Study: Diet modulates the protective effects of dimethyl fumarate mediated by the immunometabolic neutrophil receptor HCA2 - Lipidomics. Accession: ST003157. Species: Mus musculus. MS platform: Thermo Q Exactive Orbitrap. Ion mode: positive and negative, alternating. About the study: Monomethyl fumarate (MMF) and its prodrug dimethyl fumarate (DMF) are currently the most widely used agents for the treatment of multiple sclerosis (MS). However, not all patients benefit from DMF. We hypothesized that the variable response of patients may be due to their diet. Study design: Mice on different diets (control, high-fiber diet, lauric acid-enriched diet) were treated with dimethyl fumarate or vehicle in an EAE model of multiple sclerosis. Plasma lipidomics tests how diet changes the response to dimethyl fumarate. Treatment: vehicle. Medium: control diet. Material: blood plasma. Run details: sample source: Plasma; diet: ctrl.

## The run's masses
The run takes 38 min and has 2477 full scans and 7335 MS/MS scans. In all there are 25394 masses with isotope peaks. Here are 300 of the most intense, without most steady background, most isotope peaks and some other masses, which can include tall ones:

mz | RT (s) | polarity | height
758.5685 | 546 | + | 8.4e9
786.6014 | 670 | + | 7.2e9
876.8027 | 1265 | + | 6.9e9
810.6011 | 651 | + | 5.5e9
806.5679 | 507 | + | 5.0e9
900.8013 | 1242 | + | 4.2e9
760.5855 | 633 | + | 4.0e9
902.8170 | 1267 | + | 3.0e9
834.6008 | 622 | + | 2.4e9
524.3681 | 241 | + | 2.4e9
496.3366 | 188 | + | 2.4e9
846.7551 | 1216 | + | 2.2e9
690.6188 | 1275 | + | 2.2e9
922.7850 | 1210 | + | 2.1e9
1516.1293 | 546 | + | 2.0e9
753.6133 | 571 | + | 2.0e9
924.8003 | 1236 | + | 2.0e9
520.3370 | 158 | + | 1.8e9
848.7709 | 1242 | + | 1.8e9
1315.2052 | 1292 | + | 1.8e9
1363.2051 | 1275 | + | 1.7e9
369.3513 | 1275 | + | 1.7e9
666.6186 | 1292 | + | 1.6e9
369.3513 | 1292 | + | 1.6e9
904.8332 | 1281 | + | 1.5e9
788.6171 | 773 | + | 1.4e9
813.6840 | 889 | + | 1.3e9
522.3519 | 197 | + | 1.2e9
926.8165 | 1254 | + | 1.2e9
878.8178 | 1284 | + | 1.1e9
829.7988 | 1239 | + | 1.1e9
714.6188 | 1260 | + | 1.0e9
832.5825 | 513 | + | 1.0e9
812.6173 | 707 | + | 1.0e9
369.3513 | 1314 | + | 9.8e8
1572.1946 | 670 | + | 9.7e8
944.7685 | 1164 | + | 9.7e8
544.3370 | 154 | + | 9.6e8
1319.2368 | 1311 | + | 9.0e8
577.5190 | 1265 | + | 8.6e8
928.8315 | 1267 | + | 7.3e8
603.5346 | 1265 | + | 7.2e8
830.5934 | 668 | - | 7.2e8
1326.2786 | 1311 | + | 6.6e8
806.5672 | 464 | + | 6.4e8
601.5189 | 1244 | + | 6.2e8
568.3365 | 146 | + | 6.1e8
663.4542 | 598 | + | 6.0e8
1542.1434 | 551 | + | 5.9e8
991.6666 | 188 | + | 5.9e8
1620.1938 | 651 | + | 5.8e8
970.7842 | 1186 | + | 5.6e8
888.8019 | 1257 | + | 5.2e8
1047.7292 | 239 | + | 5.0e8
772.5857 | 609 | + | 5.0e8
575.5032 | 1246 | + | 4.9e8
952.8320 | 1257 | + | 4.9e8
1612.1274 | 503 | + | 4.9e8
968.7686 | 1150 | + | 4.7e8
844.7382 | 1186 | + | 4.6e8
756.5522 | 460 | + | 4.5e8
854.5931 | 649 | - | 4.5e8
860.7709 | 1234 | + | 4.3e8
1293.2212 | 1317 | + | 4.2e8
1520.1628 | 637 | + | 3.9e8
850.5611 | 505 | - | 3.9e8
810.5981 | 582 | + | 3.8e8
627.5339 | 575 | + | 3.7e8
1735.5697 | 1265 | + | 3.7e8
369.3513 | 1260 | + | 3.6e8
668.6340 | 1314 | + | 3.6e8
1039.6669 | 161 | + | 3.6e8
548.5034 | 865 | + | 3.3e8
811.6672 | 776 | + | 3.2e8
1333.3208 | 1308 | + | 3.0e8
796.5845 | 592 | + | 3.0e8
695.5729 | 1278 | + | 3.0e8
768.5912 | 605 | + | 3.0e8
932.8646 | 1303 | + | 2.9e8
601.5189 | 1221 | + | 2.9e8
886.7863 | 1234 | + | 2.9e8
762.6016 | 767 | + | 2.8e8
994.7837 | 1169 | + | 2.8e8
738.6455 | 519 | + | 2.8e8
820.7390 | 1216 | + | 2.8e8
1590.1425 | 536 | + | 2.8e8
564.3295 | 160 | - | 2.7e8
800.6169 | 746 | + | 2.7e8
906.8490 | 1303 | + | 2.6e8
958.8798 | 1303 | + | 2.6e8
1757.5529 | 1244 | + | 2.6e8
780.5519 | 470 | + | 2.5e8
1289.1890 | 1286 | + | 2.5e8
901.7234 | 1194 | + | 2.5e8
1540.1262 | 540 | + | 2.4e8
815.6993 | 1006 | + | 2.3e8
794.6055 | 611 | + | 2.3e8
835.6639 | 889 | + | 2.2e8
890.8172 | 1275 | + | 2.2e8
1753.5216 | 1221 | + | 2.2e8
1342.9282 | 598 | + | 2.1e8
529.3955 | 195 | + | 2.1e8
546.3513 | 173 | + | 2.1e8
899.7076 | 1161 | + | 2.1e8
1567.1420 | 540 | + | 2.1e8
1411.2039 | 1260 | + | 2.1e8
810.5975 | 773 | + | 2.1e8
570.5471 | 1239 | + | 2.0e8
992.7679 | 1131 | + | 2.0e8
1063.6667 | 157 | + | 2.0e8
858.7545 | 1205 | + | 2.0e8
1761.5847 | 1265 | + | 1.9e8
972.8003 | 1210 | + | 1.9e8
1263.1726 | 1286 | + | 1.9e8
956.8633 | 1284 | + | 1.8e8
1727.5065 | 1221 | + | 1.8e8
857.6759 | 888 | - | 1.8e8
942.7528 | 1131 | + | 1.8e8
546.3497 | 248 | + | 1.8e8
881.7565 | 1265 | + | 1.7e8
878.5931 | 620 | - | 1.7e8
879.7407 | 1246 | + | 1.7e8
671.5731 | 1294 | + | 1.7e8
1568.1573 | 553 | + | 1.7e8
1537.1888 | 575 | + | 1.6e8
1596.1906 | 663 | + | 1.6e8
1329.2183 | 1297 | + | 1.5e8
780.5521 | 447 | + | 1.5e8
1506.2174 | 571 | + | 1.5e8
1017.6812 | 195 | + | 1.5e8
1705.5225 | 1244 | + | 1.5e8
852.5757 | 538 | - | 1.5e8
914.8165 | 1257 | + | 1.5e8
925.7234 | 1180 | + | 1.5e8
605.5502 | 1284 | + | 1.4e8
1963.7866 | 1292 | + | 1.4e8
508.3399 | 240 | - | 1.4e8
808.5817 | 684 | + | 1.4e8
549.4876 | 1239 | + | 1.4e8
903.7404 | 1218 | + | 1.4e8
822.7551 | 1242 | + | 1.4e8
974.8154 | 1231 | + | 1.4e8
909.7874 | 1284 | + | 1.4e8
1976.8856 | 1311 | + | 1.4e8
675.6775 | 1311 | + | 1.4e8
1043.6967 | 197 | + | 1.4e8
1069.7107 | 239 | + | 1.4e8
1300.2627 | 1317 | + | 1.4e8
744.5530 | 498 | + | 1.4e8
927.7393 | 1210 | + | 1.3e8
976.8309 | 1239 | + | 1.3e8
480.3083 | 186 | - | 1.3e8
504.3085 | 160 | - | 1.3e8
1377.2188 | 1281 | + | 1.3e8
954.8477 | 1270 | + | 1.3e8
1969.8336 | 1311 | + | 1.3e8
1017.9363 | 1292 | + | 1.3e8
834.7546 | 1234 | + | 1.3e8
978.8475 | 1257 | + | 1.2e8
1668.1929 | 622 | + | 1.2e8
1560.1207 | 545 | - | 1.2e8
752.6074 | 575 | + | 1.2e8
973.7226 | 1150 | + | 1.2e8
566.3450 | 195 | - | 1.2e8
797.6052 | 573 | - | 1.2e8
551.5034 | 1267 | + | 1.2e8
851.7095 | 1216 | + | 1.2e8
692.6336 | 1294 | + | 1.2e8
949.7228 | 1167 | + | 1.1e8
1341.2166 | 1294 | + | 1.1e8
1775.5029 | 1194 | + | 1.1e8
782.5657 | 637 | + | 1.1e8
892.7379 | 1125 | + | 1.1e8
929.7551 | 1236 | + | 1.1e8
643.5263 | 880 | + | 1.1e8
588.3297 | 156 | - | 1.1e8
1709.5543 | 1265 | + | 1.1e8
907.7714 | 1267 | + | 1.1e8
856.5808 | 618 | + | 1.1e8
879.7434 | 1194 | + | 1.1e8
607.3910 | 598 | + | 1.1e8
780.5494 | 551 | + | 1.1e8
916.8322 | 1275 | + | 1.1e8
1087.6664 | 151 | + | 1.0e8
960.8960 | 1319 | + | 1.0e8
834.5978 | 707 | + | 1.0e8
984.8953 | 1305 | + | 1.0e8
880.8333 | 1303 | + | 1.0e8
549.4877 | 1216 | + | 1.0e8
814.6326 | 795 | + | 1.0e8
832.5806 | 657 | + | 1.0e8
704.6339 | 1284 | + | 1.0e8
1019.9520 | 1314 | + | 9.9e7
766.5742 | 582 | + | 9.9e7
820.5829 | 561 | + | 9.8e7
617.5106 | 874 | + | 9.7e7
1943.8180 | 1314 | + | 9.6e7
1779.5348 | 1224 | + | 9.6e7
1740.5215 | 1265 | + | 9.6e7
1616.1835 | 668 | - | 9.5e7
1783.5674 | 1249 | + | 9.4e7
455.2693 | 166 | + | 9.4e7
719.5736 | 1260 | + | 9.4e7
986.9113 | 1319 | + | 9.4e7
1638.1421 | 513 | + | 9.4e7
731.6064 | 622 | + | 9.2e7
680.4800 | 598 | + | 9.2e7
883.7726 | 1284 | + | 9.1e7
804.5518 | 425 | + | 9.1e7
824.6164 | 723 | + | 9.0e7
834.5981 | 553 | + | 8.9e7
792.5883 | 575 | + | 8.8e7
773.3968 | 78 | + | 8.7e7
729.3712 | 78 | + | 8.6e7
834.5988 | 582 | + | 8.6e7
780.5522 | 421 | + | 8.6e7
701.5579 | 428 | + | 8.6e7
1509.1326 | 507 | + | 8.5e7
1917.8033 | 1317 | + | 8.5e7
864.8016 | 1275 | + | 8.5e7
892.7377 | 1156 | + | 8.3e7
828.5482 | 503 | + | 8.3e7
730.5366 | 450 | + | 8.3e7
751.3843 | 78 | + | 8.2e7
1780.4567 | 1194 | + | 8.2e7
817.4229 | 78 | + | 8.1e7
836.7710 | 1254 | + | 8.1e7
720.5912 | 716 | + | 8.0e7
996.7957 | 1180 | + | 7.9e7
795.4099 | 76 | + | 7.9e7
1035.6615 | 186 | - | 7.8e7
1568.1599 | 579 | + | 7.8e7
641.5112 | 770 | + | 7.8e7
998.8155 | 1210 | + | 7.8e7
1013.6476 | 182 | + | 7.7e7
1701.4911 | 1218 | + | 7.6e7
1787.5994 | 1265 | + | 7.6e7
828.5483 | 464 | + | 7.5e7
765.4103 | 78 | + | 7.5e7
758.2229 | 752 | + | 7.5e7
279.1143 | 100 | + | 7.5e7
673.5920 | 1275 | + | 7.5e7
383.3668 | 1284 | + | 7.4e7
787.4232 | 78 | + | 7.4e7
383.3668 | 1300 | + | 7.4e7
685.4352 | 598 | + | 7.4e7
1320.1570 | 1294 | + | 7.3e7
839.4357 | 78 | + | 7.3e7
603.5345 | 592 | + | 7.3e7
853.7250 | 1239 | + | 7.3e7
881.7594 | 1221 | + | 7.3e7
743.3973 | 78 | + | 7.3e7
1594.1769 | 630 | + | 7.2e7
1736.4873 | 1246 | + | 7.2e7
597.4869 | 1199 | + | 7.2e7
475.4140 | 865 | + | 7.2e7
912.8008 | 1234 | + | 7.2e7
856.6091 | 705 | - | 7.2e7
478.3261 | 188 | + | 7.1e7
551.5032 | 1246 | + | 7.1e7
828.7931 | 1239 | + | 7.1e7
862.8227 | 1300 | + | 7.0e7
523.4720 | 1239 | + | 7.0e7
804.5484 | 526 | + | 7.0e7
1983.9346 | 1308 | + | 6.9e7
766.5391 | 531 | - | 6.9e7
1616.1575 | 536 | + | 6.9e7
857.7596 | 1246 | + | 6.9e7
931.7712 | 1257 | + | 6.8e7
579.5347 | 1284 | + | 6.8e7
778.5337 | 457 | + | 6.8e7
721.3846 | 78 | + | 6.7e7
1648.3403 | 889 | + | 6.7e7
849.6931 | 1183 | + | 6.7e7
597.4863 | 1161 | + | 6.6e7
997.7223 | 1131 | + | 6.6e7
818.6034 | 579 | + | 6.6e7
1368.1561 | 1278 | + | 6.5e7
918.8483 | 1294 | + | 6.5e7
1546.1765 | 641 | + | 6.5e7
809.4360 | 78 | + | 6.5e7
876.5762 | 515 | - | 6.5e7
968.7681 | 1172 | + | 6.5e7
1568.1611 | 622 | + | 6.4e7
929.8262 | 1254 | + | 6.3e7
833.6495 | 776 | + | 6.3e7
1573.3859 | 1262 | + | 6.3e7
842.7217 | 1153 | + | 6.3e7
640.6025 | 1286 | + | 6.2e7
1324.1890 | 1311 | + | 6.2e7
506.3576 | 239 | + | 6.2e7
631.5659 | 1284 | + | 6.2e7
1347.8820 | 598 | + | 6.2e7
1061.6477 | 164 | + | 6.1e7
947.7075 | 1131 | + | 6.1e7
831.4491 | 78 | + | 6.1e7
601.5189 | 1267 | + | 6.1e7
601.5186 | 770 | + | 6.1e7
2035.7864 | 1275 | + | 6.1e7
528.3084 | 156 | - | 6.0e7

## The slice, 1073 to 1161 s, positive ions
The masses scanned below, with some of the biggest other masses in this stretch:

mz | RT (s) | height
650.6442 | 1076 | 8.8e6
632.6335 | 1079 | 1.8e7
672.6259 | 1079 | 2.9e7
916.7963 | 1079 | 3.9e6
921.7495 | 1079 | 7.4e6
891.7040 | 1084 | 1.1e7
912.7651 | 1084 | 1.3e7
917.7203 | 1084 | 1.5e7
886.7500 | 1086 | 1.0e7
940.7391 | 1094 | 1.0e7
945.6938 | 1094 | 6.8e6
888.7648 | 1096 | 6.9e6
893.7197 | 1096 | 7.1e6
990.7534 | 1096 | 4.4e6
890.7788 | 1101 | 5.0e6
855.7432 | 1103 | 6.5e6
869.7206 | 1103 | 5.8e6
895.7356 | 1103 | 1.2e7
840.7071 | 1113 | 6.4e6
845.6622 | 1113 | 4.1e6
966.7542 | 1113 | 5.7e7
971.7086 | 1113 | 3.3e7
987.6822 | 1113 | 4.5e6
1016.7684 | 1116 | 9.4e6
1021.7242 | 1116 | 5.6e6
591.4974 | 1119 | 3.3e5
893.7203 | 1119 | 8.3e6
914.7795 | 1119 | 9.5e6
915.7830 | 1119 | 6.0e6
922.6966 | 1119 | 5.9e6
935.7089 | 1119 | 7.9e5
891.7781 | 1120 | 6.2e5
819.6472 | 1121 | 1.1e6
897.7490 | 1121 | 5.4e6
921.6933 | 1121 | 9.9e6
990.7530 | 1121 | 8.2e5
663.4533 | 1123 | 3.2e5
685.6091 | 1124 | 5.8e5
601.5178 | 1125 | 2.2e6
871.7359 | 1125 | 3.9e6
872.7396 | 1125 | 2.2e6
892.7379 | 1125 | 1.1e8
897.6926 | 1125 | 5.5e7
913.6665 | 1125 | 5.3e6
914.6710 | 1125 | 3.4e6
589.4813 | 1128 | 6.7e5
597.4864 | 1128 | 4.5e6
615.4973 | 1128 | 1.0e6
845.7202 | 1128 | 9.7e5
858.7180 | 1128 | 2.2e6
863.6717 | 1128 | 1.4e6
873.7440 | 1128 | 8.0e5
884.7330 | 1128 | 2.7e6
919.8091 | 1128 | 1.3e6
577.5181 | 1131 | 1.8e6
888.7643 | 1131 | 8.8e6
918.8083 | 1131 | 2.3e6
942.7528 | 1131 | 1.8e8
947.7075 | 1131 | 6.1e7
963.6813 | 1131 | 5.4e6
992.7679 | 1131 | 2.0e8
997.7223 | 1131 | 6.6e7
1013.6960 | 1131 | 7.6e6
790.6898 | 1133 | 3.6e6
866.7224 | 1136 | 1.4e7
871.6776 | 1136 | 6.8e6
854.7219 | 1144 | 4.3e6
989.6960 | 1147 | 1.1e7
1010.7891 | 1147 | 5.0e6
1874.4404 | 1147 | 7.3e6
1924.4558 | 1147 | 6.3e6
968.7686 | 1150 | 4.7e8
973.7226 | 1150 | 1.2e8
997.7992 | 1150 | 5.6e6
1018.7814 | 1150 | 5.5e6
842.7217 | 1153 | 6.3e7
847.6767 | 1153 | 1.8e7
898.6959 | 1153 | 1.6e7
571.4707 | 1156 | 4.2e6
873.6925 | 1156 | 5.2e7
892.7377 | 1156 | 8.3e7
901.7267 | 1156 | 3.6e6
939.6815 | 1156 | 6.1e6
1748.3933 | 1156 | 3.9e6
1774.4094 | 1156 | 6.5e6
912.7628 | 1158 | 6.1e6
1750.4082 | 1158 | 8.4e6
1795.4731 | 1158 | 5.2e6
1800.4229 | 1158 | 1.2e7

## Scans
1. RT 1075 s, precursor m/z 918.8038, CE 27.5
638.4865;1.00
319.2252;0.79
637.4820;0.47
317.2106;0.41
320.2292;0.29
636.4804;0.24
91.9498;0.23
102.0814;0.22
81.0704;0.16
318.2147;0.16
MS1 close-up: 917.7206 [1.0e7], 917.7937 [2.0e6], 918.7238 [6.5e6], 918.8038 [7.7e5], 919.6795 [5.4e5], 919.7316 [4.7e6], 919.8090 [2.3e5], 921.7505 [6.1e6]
By mass alone: 81.0704 C6H9+. The spectrum may be mixed.

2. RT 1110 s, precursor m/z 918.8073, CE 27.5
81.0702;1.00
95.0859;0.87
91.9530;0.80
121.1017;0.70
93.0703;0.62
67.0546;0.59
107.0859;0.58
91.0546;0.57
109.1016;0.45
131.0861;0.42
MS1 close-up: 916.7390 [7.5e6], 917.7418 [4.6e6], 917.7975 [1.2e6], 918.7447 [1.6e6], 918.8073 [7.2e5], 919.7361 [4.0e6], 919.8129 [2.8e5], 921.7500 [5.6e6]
C57H108NO7+; most likely C57H104O7 as [M+NH4]+. No structure assigned. This scan alone may not settle the call. The spectrum may be mixed.
Peaks: 131.0861 = C10H11+ | 121.1017 = C9H13+ | 109.1016 = C8H13+ | 107.0859 = C8H11+ | 95.0859 = C7H11+ | 93.0703 = C7H9+ | 91.0546 = C7H7+ | 81.0702 = C6H9+ | 67.0546 = C5H7+

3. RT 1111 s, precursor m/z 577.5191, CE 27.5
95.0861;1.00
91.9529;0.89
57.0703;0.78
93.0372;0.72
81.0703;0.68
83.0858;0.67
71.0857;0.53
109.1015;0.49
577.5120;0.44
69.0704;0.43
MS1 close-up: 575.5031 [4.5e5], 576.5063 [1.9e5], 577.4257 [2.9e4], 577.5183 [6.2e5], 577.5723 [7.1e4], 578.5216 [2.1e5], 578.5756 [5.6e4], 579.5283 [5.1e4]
Ion formula probably C37H69O4+.
Peaks: 109.1015 = C8H13+ | 95.0861 = C7H11+ | 83.0858 = C6H11+ | 81.0703 = C6H9+ | 71.0857 = C5H11+ | 69.0704 = C5H9+ | 57.0703 = C4H9+

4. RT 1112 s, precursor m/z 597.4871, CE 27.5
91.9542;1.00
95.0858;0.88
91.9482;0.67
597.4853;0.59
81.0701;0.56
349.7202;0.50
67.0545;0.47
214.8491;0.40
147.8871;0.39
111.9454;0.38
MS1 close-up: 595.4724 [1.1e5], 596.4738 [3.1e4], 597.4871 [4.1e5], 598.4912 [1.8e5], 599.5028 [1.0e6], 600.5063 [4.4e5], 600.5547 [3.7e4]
Ion formula probably C39H65O4+. Some main peaks are unassigned, so the spectrum may be mixed.

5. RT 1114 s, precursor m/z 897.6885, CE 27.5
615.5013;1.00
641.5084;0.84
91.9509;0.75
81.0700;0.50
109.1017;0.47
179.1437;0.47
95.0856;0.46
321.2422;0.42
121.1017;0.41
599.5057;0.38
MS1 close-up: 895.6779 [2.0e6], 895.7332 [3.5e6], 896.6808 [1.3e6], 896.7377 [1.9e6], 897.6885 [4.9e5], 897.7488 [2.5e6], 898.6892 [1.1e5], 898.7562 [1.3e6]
Ion formula probably C57H94NaO6+. The spectrum may be mixed.
Peaks: 179.1437 = C12H19O+ | 121.1017 = C9H13+ | 109.1017 = C8H13+ | 95.0856 = C7H11+ | 81.0700 = C6H9+

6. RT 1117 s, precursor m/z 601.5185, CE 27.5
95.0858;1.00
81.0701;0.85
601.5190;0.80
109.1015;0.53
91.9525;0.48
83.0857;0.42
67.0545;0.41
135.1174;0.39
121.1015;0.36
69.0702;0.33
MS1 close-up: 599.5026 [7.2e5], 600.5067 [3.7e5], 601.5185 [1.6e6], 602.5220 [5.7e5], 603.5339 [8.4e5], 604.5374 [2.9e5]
C39H69O4+; most likely C39H70O5 as [M+H-H2O]+. No structure assigned. Class: Glycerolipids.
Peaks: 601.5190 = precursor | 135.1174 = C10H15+ | 121.1015 = C9H13+ | 109.1015 = C8H13+ | 95.0858 = C7H11+ | 83.0857 = C6H11+ | 81.0701 = C6H9+ | 69.0702 = C5H9+ | 67.0545 = C5H7+

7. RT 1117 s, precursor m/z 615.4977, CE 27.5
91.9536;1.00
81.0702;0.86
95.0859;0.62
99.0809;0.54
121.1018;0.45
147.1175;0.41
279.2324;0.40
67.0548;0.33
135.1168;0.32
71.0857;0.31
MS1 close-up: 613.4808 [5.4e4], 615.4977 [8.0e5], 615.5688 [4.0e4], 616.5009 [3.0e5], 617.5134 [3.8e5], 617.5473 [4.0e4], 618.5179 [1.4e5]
Ion formula probably C39H67O5+. The call may need more than this one scan.
Peaks: 279.2324 = C18H31O2+ | 147.1175 = C11H15+ | 135.1168 = C10H15+ | 121.1018 = C9H13+ | 99.0809 = C6H11O+ | 95.0859 = C7H11+ | 81.0702 = C6H9+ | 71.0857 = C5H11+ | 67.0548 = C5H7+

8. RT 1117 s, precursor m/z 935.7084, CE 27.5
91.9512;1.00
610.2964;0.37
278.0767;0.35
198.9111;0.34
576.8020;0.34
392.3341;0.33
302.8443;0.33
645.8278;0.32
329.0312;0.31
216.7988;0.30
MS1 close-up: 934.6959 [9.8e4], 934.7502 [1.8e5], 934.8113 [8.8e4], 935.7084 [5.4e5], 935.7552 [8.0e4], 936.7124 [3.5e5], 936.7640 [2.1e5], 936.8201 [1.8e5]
Ion formula C57H100KO7+; adduct and structure open. This ion alone may not settle the call. Some main peaks are unassigned, so the spectrum may be mixed.

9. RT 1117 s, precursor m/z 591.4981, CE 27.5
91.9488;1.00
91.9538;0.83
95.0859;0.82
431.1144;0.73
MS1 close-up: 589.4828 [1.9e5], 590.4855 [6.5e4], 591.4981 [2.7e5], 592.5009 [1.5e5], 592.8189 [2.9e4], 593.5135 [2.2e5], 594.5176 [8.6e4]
Ion formula probably C37H67O5+. Some main peaks are unassigned, so the spectrum may be mixed.

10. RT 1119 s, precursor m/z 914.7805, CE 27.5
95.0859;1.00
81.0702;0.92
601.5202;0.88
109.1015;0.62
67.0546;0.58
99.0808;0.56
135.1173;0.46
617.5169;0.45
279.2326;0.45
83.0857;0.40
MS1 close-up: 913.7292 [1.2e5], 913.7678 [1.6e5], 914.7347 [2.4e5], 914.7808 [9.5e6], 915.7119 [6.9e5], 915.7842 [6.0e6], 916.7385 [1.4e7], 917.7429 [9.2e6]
C57H104NO7+; most likely C57H100O7 as [M+NH4]+. No structure assigned. Class: Glycerolipids.
Peaks: 617.5169 = C39H69O5+ | 601.5202 = C39H69O4+ | 279.2326 = C18H31O2+ | 135.1173 = C10H15+ | 109.1015 = C8H13+ | 99.0808 = C6H11O+ | 95.0859 = C7H11+ | 83.0857 = C6H11+ | 81.0702 = C6H9+ | 67.0546 = C5H7+

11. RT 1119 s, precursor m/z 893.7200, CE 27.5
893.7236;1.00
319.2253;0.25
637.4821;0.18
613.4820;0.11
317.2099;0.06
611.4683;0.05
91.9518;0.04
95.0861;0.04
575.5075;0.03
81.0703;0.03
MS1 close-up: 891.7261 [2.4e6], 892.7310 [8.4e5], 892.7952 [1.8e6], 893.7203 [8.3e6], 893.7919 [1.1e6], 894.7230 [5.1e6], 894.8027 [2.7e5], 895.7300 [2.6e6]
Ion formula probably C55H98NaO7+.
Peaks: 893.7236 = precursor | 637.4821 = C39H66NaO5+ | 575.5075 = C37H67O4+ | 95.0861 = C7H11+ | 81.0703 = C6H9+

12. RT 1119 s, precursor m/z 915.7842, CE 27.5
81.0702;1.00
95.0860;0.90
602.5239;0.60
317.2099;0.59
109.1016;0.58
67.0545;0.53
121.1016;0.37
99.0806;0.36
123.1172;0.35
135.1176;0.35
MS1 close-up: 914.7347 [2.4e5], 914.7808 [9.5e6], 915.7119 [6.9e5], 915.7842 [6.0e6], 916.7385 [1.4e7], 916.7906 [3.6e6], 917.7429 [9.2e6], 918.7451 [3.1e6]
Ion formula probably C57H104NO7+.

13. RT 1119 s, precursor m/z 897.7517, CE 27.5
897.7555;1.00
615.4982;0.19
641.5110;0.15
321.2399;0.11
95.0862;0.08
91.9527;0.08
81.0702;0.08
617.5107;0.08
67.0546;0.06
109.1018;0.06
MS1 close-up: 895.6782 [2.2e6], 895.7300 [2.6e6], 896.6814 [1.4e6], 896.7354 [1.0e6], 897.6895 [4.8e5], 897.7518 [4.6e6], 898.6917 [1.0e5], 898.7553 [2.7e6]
Ion formula probably C55H102NaO7+.
Peaks: 897.7555 = precursor | 641.5110 = C39H70NaO5+ | 617.5107 = C37H70NaO5+ | 321.2399 = C18H34NaO3+ | 109.1018 = C8H13+ | 95.0862 = C7H11+ | 81.0702 = C6H9+ | 67.0546 = C5H7+

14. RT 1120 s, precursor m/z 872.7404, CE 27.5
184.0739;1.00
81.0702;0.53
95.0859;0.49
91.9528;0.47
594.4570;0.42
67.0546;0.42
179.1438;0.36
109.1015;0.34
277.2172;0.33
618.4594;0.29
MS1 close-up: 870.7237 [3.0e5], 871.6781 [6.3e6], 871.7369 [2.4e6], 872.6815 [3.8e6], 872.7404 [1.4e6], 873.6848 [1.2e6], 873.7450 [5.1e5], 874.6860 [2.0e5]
By mass alone: 109.1015 C8H13+, 95.0859 C7H11+, 81.0702 C6H9+, 67.0546 C5H7+. The spectrum may be mixed.

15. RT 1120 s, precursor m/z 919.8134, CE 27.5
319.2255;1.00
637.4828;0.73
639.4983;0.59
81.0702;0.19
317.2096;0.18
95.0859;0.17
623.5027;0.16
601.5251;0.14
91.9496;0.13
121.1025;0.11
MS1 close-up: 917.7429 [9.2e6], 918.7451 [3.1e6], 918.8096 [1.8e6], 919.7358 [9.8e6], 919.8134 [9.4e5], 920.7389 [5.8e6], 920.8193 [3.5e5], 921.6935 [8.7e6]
Ion formula probably C57H108NO7+. The selected precursor is its M+1 isotope peak. The spectrum may be mixed.

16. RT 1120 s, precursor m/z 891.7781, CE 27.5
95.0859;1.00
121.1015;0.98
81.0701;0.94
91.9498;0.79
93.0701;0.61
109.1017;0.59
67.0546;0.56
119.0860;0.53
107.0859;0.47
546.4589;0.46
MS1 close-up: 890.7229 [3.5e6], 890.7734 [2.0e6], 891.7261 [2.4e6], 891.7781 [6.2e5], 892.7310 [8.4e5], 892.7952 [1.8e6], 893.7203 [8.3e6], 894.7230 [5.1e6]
By mass alone: 121.1015 C9H13+, 119.0860 C9H11+, 109.1017 C8H13+, 107.0859 C8H11+, 95.0859 C7H11+, 93.0701 C7H9+, 81.0701 C6H9+, 67.0546 C5H7+. The spectrum may be mixed.

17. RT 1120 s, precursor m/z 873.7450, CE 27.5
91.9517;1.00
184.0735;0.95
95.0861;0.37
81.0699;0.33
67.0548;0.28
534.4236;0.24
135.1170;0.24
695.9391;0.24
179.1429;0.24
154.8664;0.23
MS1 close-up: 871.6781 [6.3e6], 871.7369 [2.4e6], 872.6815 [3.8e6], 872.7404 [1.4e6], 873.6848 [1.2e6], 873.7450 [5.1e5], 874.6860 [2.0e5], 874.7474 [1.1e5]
By mass alone: 135.1170 C10H15+, 95.0861 C7H11+, 81.0699 C6H9+, 67.0548 C5H7+. The spectrum may be mixed.

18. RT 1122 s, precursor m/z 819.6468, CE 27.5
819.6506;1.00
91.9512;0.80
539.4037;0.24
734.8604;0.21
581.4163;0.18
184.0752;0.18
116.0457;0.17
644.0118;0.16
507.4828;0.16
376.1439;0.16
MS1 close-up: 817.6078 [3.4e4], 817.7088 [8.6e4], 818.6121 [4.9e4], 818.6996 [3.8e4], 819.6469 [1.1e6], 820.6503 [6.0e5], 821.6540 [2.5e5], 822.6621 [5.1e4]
Ion formula C51H88NaO6+; adduct and structure open. This ion alone may not settle the call.

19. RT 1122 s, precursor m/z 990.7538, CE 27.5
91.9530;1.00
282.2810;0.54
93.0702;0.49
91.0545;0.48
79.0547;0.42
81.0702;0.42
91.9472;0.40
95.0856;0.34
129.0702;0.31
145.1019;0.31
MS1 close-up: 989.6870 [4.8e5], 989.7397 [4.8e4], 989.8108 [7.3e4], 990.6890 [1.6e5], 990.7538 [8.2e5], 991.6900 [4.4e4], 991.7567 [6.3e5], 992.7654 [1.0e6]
Ion formula probably C65H100NO6+.
Peaks: 282.2810 = C18H36NO+ | 145.1019 = C11H13+ | 129.0702 = C10H9+ | 95.0856 = C7H11+ | 93.0702 = C7H9+ | 91.0545 = C7H7+ | 81.0702 = C6H9+ | 79.0547 = C6H7+

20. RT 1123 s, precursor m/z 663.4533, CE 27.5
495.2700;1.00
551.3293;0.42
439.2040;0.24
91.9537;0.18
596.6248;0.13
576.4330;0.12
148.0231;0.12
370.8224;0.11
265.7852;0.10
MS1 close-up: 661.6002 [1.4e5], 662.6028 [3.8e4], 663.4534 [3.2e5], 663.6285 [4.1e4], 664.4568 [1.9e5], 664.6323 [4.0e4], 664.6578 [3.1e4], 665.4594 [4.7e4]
Likely Tris(2,4-di-tert-butylphenyl)phosphate, CC(C)(C)c1ccc(OP(=O)(Oc2ccc(C(C)(C)C)cc2C(C)(C)C)Oc2ccc(C(C)(C)C)cc2C(C)(C)C)c(C(C)(C)C)c1 (C42H63O4P, [M+H]+).
Peaks: 551.3293 = C34H48O4P+ | 495.2700 = C30H40O4P+ | 439.2040 = C26H32O4P+
Possible structures for C42H63O4P [M+H]+ (probability): 0.74 Tris(2,4-di-tert-butylphenyl)phosphate, CC(C)(C)c1ccc(OP(=O)(Oc2ccc(C(C)(C)C)cc2C(C)(C)C)Oc2ccc(C(C)(C)C)cc2C(C)(C)C)c(C(C)(C)C)c1 | 0.04 tris(3,5-ditert-butylphenyl) phosphate, CC(C)(C)c1cc(OP(=O)(Oc2cc(C(C)(C)C)cc(C(C)(C)C)c2)Oc2cc(C(C)(C)C)cc(C(C)(C)C)c2)cc(C(C)(C)C)c1 | 0.22 other

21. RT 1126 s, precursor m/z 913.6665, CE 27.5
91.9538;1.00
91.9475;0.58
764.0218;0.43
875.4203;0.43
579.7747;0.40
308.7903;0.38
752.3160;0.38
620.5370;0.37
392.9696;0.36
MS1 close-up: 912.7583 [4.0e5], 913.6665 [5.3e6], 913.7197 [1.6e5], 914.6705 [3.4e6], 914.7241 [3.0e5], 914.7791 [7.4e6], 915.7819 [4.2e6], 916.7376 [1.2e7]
Appears at about the same time as scan 5, and together they fit one molecule, C57H94O6, as [M+Na]+ there and [M+K]+ here. That would make the ion C57H94KO6+.

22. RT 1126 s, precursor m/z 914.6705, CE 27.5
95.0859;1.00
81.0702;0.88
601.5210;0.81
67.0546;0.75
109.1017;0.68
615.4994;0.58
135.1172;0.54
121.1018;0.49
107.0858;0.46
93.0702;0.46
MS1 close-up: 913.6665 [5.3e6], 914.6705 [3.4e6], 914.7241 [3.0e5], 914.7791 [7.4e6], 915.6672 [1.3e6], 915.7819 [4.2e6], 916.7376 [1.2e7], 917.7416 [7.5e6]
By mass alone: 135.1172 C10H15+, 121.1018 C9H13+, 109.1017 C8H13+, 107.0858 C8H11+, 95.0859 C7H11+, 93.0702 C7H9+, 81.0702 C6H9+, 67.0546 C5H7+. The spectrum may be mixed.

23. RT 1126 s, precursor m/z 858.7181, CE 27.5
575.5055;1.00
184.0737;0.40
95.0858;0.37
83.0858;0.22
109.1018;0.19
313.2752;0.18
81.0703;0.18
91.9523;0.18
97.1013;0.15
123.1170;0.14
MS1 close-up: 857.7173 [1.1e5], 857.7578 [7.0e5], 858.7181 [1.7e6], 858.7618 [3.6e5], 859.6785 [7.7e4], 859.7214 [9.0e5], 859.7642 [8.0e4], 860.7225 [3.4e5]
By mass alone: 123.1170 C9H15+, 109.1018 C8H13+, 97.1013 C7H13+, 95.0858 C7H11+, 83.0858 C6H11+, 81.0703 C6H9+.

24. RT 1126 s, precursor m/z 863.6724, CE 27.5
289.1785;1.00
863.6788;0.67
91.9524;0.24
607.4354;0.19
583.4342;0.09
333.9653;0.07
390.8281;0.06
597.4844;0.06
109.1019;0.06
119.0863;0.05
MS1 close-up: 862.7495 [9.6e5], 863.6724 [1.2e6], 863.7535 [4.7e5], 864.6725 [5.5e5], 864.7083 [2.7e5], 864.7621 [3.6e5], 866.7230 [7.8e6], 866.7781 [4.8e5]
By mass alone: 119.0863 C9H11+, 109.1019 C8H13+.

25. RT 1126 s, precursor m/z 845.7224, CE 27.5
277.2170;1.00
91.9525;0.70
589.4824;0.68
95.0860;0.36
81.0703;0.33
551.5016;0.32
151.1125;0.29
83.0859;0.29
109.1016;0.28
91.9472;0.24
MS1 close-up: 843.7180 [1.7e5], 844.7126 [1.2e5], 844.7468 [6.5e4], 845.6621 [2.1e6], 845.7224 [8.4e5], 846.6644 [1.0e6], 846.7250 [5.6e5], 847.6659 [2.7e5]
By mass alone: 109.1016 C8H13+, 95.0860 C7H11+, 83.0859 C6H11+, 81.0703 C6H9+. The spectrum may be mixed.

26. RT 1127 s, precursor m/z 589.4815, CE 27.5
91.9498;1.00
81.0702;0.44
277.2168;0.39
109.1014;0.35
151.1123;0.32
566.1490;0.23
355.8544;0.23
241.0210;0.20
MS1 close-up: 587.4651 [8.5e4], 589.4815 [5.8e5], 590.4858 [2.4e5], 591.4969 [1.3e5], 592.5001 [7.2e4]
By mass alone: 109.1014 C8H13+, 81.0702 C6H9+.

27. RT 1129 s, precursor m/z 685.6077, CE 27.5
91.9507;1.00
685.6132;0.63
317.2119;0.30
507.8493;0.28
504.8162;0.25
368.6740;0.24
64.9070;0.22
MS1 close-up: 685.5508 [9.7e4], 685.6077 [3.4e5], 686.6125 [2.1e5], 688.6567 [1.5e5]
Likely inorganic or metal-containing ion.

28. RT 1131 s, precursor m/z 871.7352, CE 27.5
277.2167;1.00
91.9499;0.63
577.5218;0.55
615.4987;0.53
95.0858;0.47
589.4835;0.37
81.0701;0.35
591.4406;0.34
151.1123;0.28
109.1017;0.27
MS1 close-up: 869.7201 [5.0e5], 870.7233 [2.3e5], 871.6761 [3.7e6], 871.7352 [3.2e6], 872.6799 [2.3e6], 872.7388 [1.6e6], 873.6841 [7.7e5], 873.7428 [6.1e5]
C53H100NaO7+; most likely C53H100O7 as [M+Na]+. No structure assigned. This scan alone may not settle the call. The spectrum may be mixed.
Peaks: 615.4987 = C37H68NaO5+ | 151.1123 = C10H15O+ | 109.1017 = C8H13+ | 95.0858 = C7H11+ | 81.0701 = C6H9+

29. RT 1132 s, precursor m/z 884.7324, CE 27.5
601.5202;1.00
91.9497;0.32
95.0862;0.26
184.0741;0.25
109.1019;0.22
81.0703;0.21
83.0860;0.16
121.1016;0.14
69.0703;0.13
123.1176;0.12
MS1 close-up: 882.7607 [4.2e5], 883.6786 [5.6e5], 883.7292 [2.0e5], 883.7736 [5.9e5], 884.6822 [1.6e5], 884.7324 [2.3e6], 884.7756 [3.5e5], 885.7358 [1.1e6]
By mass alone: 123.1176 C9H15+, 121.1016 C9H13+, 109.1019 C8H13+, 95.0862 C7H11+, 83.0860 C6H11+, 81.0703 C6H9+, 69.0703 C5H9+.

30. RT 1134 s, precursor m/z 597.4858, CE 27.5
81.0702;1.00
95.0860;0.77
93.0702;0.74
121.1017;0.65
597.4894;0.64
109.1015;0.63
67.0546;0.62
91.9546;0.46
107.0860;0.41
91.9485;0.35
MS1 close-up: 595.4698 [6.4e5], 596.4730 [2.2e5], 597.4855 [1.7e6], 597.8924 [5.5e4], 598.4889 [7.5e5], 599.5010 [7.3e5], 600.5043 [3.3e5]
By mass alone: 121.1017 C9H13+, 109.1015 C8H13+, 107.0860 C8H11+, 95.0860 C7H11+, 93.0702 C7H9+, 81.0702 C6H9+, 67.0546 C5H7+.

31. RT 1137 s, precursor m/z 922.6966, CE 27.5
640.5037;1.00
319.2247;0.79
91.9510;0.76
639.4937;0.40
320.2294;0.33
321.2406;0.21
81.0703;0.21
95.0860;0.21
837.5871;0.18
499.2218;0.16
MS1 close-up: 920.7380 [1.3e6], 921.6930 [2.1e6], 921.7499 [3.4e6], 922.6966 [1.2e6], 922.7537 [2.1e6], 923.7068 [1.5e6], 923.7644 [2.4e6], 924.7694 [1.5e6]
By mass alone: 95.0860 C7H11+, 81.0703 C6H9+. The spectrum may be mixed.

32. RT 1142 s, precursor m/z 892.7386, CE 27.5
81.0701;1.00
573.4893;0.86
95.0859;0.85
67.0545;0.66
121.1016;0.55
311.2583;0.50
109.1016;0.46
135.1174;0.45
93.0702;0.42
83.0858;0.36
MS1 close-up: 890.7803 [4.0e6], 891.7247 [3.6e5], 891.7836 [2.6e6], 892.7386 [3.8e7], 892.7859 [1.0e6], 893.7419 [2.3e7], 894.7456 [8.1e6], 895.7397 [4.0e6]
This mass peaks at the same time as that of scan 5, and the two masses fit one molecule, C57H94O6, as [M+Na]+ there and [M+NH4]+ here. Level 3: TG 54:8 | C57H94O6 | [M+NH4]+. Sum composition; the individual chains are not resolved.
Peaks: 573.4893 = C37H65O4+ | 311.2583 = C19H35O3+ | 135.1174 = C10H15+ | 121.1016 = C9H13+ | 109.1016 = C8H13+ | 95.0859 = C7H11+ | 93.0702 = C7H9+ | 83.0858 = C6H11+ | 81.0701 = C6H9+ | 67.0545 = C5H7+

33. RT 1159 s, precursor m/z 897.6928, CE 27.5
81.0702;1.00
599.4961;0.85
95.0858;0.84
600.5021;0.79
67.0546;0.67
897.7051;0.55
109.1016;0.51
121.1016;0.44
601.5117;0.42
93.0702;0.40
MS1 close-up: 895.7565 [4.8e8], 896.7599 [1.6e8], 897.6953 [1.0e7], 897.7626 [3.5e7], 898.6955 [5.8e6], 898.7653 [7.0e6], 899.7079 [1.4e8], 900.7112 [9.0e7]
This mass peaks at the same time as that of scan 32, and the two masses fit one molecule, C57H94O6, as [M+NH4]+ there and [M+Na]+ here. The ion is then C57H94NaO6+.
Peaks: 897.7051 = precursor | 121.1016 = C9H13+ | 109.1016 = C8H13+ | 95.0858 = C7H11+ | 93.0702 = C7H9+ | 81.0702 = C6H9+ | 67.0546 = C5H7+

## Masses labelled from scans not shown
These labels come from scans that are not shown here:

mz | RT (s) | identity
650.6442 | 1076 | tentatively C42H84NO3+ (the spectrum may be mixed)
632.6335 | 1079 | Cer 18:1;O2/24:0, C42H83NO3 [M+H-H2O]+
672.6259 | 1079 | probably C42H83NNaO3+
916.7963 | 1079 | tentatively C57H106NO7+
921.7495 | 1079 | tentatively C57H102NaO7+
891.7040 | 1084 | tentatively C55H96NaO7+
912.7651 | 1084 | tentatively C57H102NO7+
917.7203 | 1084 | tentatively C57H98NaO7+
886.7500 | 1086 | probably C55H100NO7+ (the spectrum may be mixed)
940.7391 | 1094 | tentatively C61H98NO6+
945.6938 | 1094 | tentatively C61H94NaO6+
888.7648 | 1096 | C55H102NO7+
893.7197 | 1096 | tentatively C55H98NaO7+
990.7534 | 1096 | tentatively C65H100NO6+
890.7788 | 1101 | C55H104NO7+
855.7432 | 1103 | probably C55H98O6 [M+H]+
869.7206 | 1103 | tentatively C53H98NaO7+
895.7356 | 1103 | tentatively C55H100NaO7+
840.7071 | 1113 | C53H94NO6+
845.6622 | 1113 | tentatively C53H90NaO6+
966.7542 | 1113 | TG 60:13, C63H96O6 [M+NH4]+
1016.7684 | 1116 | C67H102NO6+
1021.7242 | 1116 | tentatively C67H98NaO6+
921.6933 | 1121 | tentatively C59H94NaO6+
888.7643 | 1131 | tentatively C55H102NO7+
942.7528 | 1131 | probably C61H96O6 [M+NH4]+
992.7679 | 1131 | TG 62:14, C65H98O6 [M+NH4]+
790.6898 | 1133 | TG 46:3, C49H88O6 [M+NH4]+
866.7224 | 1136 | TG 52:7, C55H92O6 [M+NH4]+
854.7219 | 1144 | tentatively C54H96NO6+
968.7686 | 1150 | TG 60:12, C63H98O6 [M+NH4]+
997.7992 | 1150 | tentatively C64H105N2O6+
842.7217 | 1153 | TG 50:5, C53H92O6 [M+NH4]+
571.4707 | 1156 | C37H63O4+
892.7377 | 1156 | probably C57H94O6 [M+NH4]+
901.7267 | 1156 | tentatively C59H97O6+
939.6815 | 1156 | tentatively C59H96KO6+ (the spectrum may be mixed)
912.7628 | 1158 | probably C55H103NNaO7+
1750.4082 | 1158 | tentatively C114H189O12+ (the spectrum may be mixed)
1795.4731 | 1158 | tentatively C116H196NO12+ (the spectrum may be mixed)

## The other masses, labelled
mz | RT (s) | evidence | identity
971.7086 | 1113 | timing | probably [M+Na]+ of the molecule that gives 966.7542 (TG 60:13)
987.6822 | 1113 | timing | probably [M+K]+ of the molecule that gives 966.7542 (TG 60:13)
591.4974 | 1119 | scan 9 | tentatively C37H67O5+ (the spectrum may be mixed)
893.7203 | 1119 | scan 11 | tentatively C55H98NaO7+
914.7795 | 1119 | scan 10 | probably C57H100O7 [M+NH4]+
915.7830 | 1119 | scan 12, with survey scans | probably an isotope peak of 914.7795
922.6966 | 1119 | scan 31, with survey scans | probably an isotope peak of 921.6933
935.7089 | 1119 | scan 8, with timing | probably [M+K]+ of the molecule that gives 914.7795 (C57H100O7)
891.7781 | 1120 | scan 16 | unassigned
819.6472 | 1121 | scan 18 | probably C51H88NaO6+
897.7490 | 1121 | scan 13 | tentatively C55H102NaO7+
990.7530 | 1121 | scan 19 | tentatively C65H100NO6+
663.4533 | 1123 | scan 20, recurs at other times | likely Tris(2,4-di-tert-butylphenyl)phosphate, C42H63O4P [M+H]+, usually a lab contaminant (perhaps background, or a peak's tail)
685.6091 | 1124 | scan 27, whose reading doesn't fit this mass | unassigned
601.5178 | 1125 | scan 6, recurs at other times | probably C39H70O5 [M+H-H2O]+ (perhaps background, or a peak's tail)
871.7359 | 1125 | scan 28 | probably C53H100O7 [M+Na]+ (the spectrum may be mixed)
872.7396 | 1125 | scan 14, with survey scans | probably an isotope peak of 871.7359
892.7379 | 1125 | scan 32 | TG 54:8, C57H94O6 [M+NH4]+
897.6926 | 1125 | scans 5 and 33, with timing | probably [M+Na]+ of the molecule that gives 892.7379 (TG 54:8)
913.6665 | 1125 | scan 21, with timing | probably [M+K]+ of the molecule that gives 892.7379 (TG 54:8)
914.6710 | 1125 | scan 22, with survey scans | probably an isotope peak of 913.6665
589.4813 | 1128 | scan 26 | unassigned
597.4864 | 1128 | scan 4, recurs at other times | tentatively C39H65O4+ (the spectrum may be mixed) (perhaps background, or a peak's tail)
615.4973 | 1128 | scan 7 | tentatively C39H67O5+
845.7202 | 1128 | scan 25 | unassigned
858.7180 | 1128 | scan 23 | unassigned
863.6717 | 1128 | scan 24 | unassigned
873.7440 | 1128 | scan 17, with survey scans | probably an isotope peak of 871.7359
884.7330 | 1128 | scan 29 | unassigned
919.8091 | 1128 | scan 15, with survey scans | probably an isotope peak of 918.8083
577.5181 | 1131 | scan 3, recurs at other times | tentatively C37H69O4+ (perhaps background, or a peak's tail)
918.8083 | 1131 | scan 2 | probably C57H104O7 [M+NH4]+ (the spectrum may be mixed)
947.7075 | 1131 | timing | probably [M+Na]+ of the molecule that gives 942.7528 (C61H96O6)
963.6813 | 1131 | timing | probably [M+K]+ of the molecule that gives 942.7528 (C61H96O6)
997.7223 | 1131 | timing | probably [M+Na]+ of the molecule that gives 992.7679 (TG 62:14)
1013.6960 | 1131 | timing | probably [M+K]+ of the molecule that gives 992.7679 (TG 62:14)
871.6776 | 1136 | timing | probably [M+Na]+ of the molecule that gives 866.7224 (TG 52:7)
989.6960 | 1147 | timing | probably [M+K]+ of the molecule that gives 968.7686 (TG 60:12)
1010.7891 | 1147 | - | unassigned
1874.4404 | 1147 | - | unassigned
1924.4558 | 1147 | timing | probably [2M+Na]+ of the molecule that gives 968.7686 (TG 60:12)
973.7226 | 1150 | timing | probably [M+Na]+ of the molecule that gives 968.7686 (TG 60:12)
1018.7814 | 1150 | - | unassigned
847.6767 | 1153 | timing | probably [M+Na]+ of the molecule that gives 842.7217 (TG 50:5)
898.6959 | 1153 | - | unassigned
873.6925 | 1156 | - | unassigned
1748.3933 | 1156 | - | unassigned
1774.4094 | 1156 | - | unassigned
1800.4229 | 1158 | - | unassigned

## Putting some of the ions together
- At 1113 s, 3 masses probably come from one molecule, TG 60:13 (C63H96O6): 966.7542 [M+NH4]+, 971.7086 [M+Na]+ and 987.6822 [M+K]+.
- At 1119 s, 2 masses probably come from one molecule, C57H100O7: 914.7795 [M+NH4]+ and 935.7089 [M+K]+.
- At 1125 s, 3 masses probably come from one molecule, TG 54:8 (C57H94O6): 892.7379 [M+NH4]+, 897.6926 [M+Na]+ and 913.6665 [M+K]+.
- At 1131 s, 3 masses probably come from one molecule, TG 62:14 (C65H98O6): 992.7679 [M+NH4]+, 997.7223 [M+Na]+ and 1013.6960 [M+K]+.
- At 1131 s, 3 masses probably come from one molecule, C61H96O6: 942.7528 [M+NH4]+, 947.7075 [M+Na]+ and 963.6813 [M+K]+.
- At 1136 s, 2 masses probably come from one molecule, TG 52:7 (C55H92O6): 866.7224 [M+NH4]+ and 871.6776 [M+Na]+.
- At 1150 s, 4 masses probably come from one molecule, TG 60:12 (C63H98O6): 968.7686 [M+NH4]+, 973.7226 [M+Na]+, 989.6960 [M+K]+ and 1924.4558 [2M+Na]+.
- At 1153 s, 2 masses probably come from one molecule, TG 50:5 (C53H92O6): 842.7217 [M+NH4]+ and 847.6767 [M+Na]+.